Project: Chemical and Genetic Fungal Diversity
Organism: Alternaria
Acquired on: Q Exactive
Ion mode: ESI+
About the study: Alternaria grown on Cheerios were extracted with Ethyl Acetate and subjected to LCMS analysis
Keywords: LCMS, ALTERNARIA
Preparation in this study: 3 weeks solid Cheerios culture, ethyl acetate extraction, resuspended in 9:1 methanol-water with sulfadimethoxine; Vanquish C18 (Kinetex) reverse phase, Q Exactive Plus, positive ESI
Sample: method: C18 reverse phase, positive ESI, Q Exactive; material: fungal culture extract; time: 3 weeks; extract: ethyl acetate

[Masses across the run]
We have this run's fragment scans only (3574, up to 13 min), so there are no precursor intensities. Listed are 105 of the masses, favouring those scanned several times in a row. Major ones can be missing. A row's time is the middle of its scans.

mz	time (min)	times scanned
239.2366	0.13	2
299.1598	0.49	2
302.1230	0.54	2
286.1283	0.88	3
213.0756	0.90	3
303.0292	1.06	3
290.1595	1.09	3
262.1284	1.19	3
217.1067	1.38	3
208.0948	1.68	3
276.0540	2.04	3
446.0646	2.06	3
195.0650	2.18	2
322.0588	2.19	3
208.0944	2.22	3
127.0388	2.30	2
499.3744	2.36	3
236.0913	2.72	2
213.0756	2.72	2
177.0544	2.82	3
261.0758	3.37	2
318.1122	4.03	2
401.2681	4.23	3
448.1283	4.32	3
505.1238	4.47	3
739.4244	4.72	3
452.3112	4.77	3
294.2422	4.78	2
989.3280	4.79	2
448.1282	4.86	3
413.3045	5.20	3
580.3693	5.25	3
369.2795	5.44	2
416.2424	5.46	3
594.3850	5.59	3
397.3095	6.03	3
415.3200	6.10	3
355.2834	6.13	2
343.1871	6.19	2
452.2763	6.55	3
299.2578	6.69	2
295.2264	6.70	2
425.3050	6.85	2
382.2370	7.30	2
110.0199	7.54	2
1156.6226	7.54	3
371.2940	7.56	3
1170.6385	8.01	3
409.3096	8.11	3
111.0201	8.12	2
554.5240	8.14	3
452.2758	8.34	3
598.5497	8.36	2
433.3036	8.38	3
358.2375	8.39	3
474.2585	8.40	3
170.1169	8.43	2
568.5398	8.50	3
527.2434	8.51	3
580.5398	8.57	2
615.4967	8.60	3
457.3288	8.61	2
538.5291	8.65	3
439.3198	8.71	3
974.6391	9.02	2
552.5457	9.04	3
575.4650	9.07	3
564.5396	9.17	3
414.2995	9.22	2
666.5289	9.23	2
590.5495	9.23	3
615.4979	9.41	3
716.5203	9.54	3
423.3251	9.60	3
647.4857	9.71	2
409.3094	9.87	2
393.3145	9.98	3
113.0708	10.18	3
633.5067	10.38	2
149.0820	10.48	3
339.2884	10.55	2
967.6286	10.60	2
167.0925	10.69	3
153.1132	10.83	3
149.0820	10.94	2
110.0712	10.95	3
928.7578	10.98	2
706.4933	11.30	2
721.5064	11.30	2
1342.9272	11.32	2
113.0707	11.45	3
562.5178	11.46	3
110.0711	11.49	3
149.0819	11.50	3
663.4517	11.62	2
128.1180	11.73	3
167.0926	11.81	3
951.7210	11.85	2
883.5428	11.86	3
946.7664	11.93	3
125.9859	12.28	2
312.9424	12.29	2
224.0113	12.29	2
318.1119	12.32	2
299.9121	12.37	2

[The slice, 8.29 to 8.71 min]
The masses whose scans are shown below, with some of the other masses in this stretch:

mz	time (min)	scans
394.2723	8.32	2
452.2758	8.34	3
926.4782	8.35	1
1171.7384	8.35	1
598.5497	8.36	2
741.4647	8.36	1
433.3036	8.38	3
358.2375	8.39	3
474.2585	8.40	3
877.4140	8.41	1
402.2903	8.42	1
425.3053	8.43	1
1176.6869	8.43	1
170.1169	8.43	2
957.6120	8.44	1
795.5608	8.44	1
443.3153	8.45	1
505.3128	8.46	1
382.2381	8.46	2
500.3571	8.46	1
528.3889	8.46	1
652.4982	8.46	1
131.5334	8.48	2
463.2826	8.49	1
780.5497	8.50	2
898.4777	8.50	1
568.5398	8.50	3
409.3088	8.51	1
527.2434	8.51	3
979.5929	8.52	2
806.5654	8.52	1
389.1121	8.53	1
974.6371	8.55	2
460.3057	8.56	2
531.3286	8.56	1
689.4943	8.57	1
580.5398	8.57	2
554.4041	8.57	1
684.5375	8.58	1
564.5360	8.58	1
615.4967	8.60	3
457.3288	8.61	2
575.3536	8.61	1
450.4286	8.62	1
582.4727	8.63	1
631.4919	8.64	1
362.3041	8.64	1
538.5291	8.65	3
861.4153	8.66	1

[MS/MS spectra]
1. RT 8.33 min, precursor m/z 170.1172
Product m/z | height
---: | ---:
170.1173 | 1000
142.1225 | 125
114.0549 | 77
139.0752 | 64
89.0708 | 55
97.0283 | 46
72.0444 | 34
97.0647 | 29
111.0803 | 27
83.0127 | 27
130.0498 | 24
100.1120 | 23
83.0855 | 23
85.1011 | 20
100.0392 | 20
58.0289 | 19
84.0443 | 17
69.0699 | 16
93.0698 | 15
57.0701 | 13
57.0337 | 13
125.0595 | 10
Likely formula C9H15NO2 ([M+H]+, ion C9H16NO2+).
Peaks:
  57.0337 C3H5O+ loss of C6H11NO
  57.0701 C4H9+ loss of C5H7NO2
  58.0289 C2H4NO+ loss of C7H12O
  69.0699 C5H9+ loss of C4H7NO2
  72.0444 C3H6NO+ loss of C6H10O
  83.0127 C4H3O2+ loss of C5H13N
  83.0855 C6H11+ loss of C3H5NO2
  84.0443 C4H6NO+ loss of C5H10O
  85.1011 C6H13+ loss of C3H3NO2
  93.0698 C7H9+ loss of C2H7NO2
  97.0283 C5H5O2+ loss of C4H11N
  97.0647 C6H9O+ loss of C3H7NO
  100.0392 C4H6NO2+ loss of C5H10
  100.1120 C6H14N+ loss of C3H2O2
  111.0803 C7H11O+ loss of C2H5NO
  114.0549 C5H8NO2+ loss of C4H8
  125.0595 C7H9O2+ loss of C2H7N
  139.0752 C8H11O2+ loss of CH5N
  142.1225 C8H16NO+ loss of CO
  170.1173 C9H16NO2+ (precursor)

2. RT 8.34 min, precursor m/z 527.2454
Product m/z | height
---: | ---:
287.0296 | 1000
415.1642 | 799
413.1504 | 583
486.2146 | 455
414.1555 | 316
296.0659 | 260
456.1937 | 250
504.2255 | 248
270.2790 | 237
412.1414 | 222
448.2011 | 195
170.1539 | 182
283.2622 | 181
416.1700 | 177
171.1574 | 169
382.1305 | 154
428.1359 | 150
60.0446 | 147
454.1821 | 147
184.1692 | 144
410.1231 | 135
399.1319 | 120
Ion formula probably C26H39O11+. A better scan would help confirm this. Some main peaks are unassigned, so the spectrum may be mixed.

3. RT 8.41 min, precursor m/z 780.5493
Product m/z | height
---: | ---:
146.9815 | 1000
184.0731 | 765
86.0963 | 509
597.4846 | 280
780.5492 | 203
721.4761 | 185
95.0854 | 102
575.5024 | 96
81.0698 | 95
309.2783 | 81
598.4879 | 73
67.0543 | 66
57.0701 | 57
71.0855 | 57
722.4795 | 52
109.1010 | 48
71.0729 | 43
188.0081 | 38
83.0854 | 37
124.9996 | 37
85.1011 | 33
Likely formula C42H80NO8P ([M+Na]+, ion C42H80NNaO8P+). Class: Glycerophospholipids.
Peaks:
  57.0701 C4H9+
  67.0543 C5H7+
  71.0855 C5H11+
  81.0698 C6H9+
  86.0963 C5H12N+
  95.0854 C7H11+
  109.1010 C8H13+
  146.9815 C2H5NaO4P+
  309.2783 C20H37O2+
  721.4761 C39H71NaO8P+ loss of C3H9N
  780.5492 C42H80NNaO8P+ (precursor)

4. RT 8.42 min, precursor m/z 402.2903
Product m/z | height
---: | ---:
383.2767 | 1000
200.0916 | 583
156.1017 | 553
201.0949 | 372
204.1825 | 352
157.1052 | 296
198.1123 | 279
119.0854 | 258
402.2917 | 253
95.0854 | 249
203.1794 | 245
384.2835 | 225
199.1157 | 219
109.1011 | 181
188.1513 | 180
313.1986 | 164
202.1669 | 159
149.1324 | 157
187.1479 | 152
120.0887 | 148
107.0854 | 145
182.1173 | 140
Fragments with one fitting formula: 156.1017 C8H14NO2+, 149.1324 C11H17+, 119.0854 C9H11+, 109.1011 C8H13+, 107.0854 C8H11+, 95.0854 C7H11+. No confident formula. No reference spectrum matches.

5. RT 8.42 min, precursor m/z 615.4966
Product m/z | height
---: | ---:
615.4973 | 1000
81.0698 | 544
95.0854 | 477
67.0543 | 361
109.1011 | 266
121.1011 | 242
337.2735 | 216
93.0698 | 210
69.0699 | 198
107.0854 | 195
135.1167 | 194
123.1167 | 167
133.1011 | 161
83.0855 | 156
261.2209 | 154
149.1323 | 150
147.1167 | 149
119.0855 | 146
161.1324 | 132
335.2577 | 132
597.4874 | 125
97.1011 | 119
Composition C39H67O5+; not identified further. Class: Glycerolipids.
Peaks:
  67.0543 C5H7+
  69.0699 C5H9+
  81.0698 C6H9+
  83.0855 C6H11+
  93.0698 C7H9+
  95.0854 C7H11+
  97.1011 C7H13+
  107.0854 C8H11+
  109.1011 C8H13+
  119.0855 C9H11+
  123.1167 C9H15+
  133.1011 C10H13+
  135.1167 C10H15+
  147.1167 C11H15+
  149.1323 C11H17+
  161.1324 C12H17+
  261.2209 C18H29O+
  335.2577 C21H35O3+
  337.2735 C21H37O3+
  597.4874 C39H65O4+ loss of H2O
  615.4973 C39H67O5+ (precursor)

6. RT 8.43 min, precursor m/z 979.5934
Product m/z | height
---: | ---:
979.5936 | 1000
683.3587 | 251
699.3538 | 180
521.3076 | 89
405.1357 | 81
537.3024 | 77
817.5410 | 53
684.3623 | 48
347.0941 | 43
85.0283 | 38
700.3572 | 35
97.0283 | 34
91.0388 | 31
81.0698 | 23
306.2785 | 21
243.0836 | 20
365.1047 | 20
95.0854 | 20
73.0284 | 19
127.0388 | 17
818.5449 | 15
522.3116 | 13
Neutral losses: C6H10O5 to 817.5410. Fragments with one fitting formula: 127.0388 C6H7O3+, 97.0283 C5H5O2+, 95.0854 C7H11+, 91.0388 C3H7O3+, 85.0283 C4H5O2+, 81.0698 C6H9+, 73.0284 C3H5O2+. No confident formula. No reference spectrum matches.

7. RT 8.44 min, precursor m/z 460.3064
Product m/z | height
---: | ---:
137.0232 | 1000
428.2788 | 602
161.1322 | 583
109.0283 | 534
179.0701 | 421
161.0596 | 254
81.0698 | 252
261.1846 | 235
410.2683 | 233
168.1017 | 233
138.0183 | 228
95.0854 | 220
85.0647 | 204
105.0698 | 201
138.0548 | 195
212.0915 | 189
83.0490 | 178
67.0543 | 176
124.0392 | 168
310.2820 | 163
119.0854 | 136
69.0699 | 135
Likely formula C27H41NO5 ([M+H]+, ion C27H42NO5+). A better scan would help confirm this.
Peaks:
  67.0543 C5H7+
  69.0699 C5H9+
  81.0698 C6H9+
  83.0490 C5H7O+
  85.0647 C5H9O+
  95.0854 C7H11+
  105.0698 C8H9+
  109.0283 C6H5O2+
  119.0854 C9H11+
  124.0392 C6H6NO2+
  137.0232 C7H5O3+
  138.0183 C6H4NO3+
  138.0548 C7H8NO2+
  161.0596 C10H9O2+
  161.1322 C12H17+
  168.1017 C9H14NO2+
  179.0701 C10H11O3+
  212.0915 C10H14NO4+
  261.1846 C17H25O2+ loss of C10H17NO3
  410.2683 C26H36NO3+
  428.2788 C26H38NO4+ loss of CH4O

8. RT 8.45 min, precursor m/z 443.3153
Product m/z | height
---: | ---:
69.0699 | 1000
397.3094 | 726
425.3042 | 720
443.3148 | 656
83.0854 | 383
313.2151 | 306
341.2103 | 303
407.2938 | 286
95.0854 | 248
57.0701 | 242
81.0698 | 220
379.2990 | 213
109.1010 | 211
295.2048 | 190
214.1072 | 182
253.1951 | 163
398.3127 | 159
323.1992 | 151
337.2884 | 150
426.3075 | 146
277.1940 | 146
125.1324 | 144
Ion formula probably C28H43O4+. Another ion of the same compound would help confirm this.
Peaks:
  57.0701 C4H9+
  69.0699 C5H9+
  81.0698 C6H9+
  83.0854 C6H11+
  95.0854 C7H11+
  109.1010 C8H13+
  125.1324 C9H17+
  253.1951 C19H25+ loss of C9H18O4
  295.2048 C21H27O+ loss of C7H16O3
  313.2151 C21H29O2+ loss of C7H14O2
  337.2884 C25H37+ loss of C3H6O4
  341.2103 C22H29O3+ loss of C6H14O
  379.2990 C27H39O+ loss of CH2O2 + H2O
  397.3094 C27H41O2+ loss of CH2O2
  407.2938 C28H39O2+ loss of 2 H2O
  425.3042 C28H41O3+ loss of H2O
  443.3148 C28H43O4+ (precursor)

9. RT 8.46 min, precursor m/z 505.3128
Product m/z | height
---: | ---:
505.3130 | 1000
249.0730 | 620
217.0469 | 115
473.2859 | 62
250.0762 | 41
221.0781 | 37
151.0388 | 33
Likely formula C27H46O7 ([M+Na]+, ion C27H46NaO7+).
Peaks:
  151.0388 C8H7O3+
  217.0469 C10H10NaO4+
  221.0781 C10H14NaO4+
  249.0730 C11H14NaO5+
  473.2859 C26H42NaO6+ loss of CH4O
  505.3130 C27H46NaO7+ (precursor)

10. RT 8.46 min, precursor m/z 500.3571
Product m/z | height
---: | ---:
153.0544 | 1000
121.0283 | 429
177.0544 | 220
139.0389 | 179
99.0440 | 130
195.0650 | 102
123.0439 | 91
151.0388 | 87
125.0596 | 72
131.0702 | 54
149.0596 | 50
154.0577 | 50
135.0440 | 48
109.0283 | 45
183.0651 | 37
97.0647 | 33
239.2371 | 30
Appears at about the same time as scan 9, and together they fit one molecule, C27H46O7, as [M+Na]+ there and [M+NH4]+ here. So this ion is probably C27H50NO7+.
Peaks:
  99.0440 C5H7O2+
  109.0283 C6H5O2+
  121.0283 C7H5O2+
  123.0439 C7H7O2+
  125.0596 C7H9O2+
  131.0702 C6H11O3+
  135.0440 C8H7O2+
  139.0389 C7H7O3+
  149.0596 C9H9O2+
  151.0388 C8H7O3+
  153.0544 C8H9O3+
  177.0544 C10H9O3+
  195.0650 C10H11O4+

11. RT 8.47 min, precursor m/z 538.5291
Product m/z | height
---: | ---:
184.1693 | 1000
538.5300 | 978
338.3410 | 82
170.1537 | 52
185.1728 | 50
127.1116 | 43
Likely formula C33H67N3O2 ([M+H]+, ion C33H68N3O2+).
Candidates for C33H67N3O2 [M+H]+, with the chance of each:
  CCCCCCCCCCCCCCCCCC(=O)NCCCCNCCCNC(=O)CCCCCCC (in silico) (18%)
  none of these (82%)
Peaks:
  127.1116 C8H15O+
  170.1537 C10H20NO+
  184.1693 C11H22NO+
  338.3410 C22H44NO+
  538.5300 C33H68N3O2+ (precursor)

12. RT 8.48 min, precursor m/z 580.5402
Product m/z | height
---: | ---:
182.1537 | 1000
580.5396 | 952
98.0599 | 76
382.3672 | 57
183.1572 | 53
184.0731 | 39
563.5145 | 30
Formula candidates: C35H70N3O3+, score 0.89. Top candidate: [M+H]+ of C35H69N3O3. Under C35H70N3O3+: assigned product ions: 382.3672 C24H48NO2+, 182.1537 C11H20NO+, 98.0599 C5H8NO+. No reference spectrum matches.

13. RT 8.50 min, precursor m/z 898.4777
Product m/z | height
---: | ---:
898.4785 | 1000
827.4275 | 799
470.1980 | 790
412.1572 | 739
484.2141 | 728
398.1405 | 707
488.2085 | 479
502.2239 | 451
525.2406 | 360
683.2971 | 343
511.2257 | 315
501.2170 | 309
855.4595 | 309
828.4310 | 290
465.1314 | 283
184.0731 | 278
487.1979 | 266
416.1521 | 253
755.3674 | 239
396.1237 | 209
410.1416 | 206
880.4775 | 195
No confident formula. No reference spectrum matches.

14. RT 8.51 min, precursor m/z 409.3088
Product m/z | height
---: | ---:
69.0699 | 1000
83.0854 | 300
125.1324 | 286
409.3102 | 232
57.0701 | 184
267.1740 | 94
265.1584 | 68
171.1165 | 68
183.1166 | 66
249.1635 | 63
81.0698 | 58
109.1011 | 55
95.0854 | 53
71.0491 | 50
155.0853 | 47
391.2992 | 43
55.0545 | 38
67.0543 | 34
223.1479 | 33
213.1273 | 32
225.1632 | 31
Composition C28H41O2+; not identified further.
Candidates for C28H40O2 [M+H]+, with the chance of each:
  Tricholimbrin C, Cc1c2c(cc3c1CCC1(C)C3C(=O)CC1C(C)C=CC(C)C(C)C)CCC(O)C2 (8%)
  Citreoanthrasteroide A, Cc1c2c(cc3c1C(=O)CC1(C)C3CCC1C(C)C=CC(C)C(C)C)CCC(O)C2 (3%)
  none of these (89%)
Peaks:
  57.0701 C4H9+
  69.0699 C5H9+
  71.0491 C4H7O+
  81.0698 C6H9+
  83.0854 C6H11+
  95.0854 C7H11+
  109.1011 C8H13+
  125.1324 C9H17+
  155.0853 C12H11+
  171.1165 C13H15+
  183.1166 C14H15+
  249.1635 C19H21+ loss of C9H20O2
  265.1584 C19H21O+ loss of C9H20O
  267.1740 C19H23O+ loss of C9H18O
  391.2992 C28H39O+ loss of H2O
  409.3102 C28H41O2+ (precursor)

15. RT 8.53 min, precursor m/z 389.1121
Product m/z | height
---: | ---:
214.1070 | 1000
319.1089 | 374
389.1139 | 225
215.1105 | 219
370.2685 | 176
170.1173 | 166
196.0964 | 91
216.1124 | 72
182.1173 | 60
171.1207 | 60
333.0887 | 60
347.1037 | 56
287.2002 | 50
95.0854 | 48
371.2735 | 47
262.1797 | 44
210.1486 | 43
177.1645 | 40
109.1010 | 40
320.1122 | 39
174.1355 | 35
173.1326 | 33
Fragments with one fitting formula: 170.1173 C9H16NO2+. Formula candidates: C14H21N4O7S+, score 0.13. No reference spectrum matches.

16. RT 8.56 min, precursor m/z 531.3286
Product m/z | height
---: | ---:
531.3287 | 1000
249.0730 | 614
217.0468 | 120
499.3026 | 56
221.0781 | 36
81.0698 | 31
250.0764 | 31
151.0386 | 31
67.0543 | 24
Likely formula C29H48O7 ([M+Na]+, ion C29H48NaO7+).
Peaks:
  81.0698 C6H9+
  151.0386 C8H7O3+
  217.0468 C10H10NaO4+
  221.0781 C10H14NaO4+
  249.0730 C11H14NaO5+
  499.3026 C28H44NaO6+ loss of CH4O
  531.3287 C29H48NaO7+ (precursor)

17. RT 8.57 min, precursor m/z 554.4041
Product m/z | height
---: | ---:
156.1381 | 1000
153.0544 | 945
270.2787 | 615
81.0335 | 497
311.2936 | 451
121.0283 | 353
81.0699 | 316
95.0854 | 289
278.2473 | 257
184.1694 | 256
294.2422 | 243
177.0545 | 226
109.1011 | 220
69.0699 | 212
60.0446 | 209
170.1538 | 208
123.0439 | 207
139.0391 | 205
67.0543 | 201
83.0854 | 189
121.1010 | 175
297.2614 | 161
Fragments with one fitting formula: 170.1538 C10H20NO+, 156.1381 C9H18NO+, 153.0544 C8H9O3+, 139.0391 C7H7O3+, 123.0439 C7H7O2+, 109.1011 C8H13+, 95.0854 C7H11+, 83.0854 C6H11+, 81.0699 C6H9+, 81.0335 C5H5O+, 69.0699 C5H9+, 67.0543 C5H7+, 60.0446 C2H6NO+. No confident formula. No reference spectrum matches.

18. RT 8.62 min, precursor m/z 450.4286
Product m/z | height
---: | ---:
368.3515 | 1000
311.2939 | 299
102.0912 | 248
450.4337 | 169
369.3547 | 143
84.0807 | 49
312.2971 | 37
Composition C29H56NO2+; not identified further.
Peaks:
  84.0807 C5H10N+
  102.0912 C5H12NO+
  311.2939 C20H39O2+ loss of C9H17N
  368.3515 C23H46NO2+ loss of C6H10
  450.4337 C29H56NO2+ (precursor)

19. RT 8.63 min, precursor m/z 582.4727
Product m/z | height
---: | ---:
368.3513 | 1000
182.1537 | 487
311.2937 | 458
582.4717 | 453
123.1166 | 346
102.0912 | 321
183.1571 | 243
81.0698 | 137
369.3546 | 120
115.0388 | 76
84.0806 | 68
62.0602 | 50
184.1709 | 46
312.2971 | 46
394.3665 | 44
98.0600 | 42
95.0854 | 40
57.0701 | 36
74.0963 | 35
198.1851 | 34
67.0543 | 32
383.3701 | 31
Composition C34H64NO6+; not identified further.
Peaks:
  62.0602 C2H8NO+
  81.0698 C6H9+
  84.0806 C5H10N+
  95.0854 C7H11+
  98.0600 C5H8NO+
  102.0912 C5H12NO+
  115.0388 C5H7O3+
  123.1166 C9H15+
  182.1537 C11H20NO+
  311.2937 C20H39O2+
  368.3513 C23H46NO2+
  394.3665 C25H48NO2+ loss of C9H16O4
  582.4717 C34H64NO6+ (precursor)

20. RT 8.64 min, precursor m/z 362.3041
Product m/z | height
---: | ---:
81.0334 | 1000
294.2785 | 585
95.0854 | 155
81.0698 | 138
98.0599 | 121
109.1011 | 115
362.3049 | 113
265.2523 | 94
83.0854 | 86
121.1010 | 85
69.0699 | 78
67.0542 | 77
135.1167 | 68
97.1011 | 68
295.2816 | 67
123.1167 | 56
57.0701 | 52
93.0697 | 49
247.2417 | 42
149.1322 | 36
Composition C23H40NO2+; not identified further.
Peaks:
  57.0701 C4H9+
  67.0542 C5H7+
  69.0699 C5H9+
  81.0334 C5H5O+
  81.0698 C6H9+
  83.0854 C6H11+
  93.0697 C7H9+
  95.0854 C7H11+
  97.1011 C7H13+
  98.0599 C5H8NO+
  109.1011 C8H13+
  123.1167 C9H15+
  135.1167 C10H15+
  247.2417 C18H31+ loss of C5H9NO2
  265.2523 C18H33O+ loss of C5H7NO
  294.2785 C19H36NO+ loss of C4H4O
  362.3049 C23H40NO2+ (precursor)

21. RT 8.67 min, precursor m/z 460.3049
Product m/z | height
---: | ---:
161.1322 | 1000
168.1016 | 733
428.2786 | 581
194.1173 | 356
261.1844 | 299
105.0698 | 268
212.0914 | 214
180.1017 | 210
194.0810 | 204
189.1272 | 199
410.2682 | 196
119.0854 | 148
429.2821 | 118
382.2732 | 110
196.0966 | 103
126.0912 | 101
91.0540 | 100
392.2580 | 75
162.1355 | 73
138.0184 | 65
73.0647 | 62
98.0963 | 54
Composition C27H42NO5+; not identified further.
Peaks:
  73.0647 C4H9O+
  91.0540 C7H7+
  98.0963 C6H12N+
  105.0698 C8H9+
  119.0854 C9H11+
  126.0912 C7H12NO+
  138.0184 C6H4NO3+
  161.1322 C12H17+
  168.1016 C9H14NO2+
  180.1017 C10H14NO2+
  189.1272 C13H17O+
  194.0810 C10H12NO3+
  194.1173 C11H16NO2+
  196.0966 C10H14NO3+
  212.0914 C10H14NO4+
  261.1844 C17H25O2+ loss of C10H17NO3
  382.2732 C25H36NO2+ loss of C2H6O3
  392.2580 C26H34NO2+
  410.2682 C26H36NO3+
  428.2786 C26H38NO4+ loss of CH4O

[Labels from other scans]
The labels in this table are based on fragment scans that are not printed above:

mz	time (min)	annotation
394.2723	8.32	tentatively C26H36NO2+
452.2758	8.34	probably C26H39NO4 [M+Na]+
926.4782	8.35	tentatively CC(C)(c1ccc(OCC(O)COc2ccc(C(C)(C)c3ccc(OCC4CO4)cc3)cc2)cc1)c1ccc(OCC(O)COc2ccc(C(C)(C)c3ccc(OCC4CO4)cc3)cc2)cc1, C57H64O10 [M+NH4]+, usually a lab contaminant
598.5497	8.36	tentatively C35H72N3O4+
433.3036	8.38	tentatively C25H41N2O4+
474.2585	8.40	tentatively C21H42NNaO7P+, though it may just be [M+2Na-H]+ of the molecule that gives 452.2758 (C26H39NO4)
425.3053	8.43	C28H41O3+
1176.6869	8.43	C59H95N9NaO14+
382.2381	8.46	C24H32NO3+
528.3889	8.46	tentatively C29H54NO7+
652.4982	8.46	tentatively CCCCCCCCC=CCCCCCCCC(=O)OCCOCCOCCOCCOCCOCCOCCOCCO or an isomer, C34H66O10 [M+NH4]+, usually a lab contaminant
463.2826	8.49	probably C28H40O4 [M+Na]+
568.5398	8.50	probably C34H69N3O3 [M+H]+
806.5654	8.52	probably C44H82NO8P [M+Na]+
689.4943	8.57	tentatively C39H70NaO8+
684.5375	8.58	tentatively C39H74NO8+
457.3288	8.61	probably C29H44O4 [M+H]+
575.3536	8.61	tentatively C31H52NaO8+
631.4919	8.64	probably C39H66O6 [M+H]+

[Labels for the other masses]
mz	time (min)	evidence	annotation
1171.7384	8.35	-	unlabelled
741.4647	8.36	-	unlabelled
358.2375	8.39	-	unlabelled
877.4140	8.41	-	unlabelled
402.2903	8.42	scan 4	unlabelled
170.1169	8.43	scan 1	probably C9H15NO2 [M+H]+
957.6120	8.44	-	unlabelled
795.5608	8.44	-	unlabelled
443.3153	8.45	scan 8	tentatively C28H43O4+
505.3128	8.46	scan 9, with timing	probably [M+Na]+ of the molecule that gives 500.3571 (C27H46O7)
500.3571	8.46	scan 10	probably C27H46O7 [M+NH4]+
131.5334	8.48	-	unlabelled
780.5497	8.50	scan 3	probably C42H80NO8P [M+Na]+
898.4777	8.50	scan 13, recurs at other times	unlabelled (perhaps background, or a peak's tail)
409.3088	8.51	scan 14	C28H41O2+
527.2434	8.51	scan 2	tentatively C26H39O11+ (the spectrum may be mixed)
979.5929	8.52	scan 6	unlabelled
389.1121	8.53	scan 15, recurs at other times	unlabelled (perhaps background, or a peak's tail)
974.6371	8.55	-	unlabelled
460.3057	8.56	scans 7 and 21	probably C27H41NO5 [M+H]+
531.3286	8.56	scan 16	probably C29H48O7 [M+Na]+
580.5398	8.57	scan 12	unlabelled
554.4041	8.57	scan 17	unlabelled
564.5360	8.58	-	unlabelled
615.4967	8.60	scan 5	C39H67O5+
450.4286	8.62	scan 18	C29H56NO2+
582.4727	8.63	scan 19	C34H64NO6+
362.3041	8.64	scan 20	C23H40NO2+
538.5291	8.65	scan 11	probably C33H67N3O2 [M+H]+
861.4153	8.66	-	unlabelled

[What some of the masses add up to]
- At 8.46 min, 2 masses probably come from one molecule, C27H46O7: 500.3571 [M+NH4]+ and 505.3128 [M+Na]+.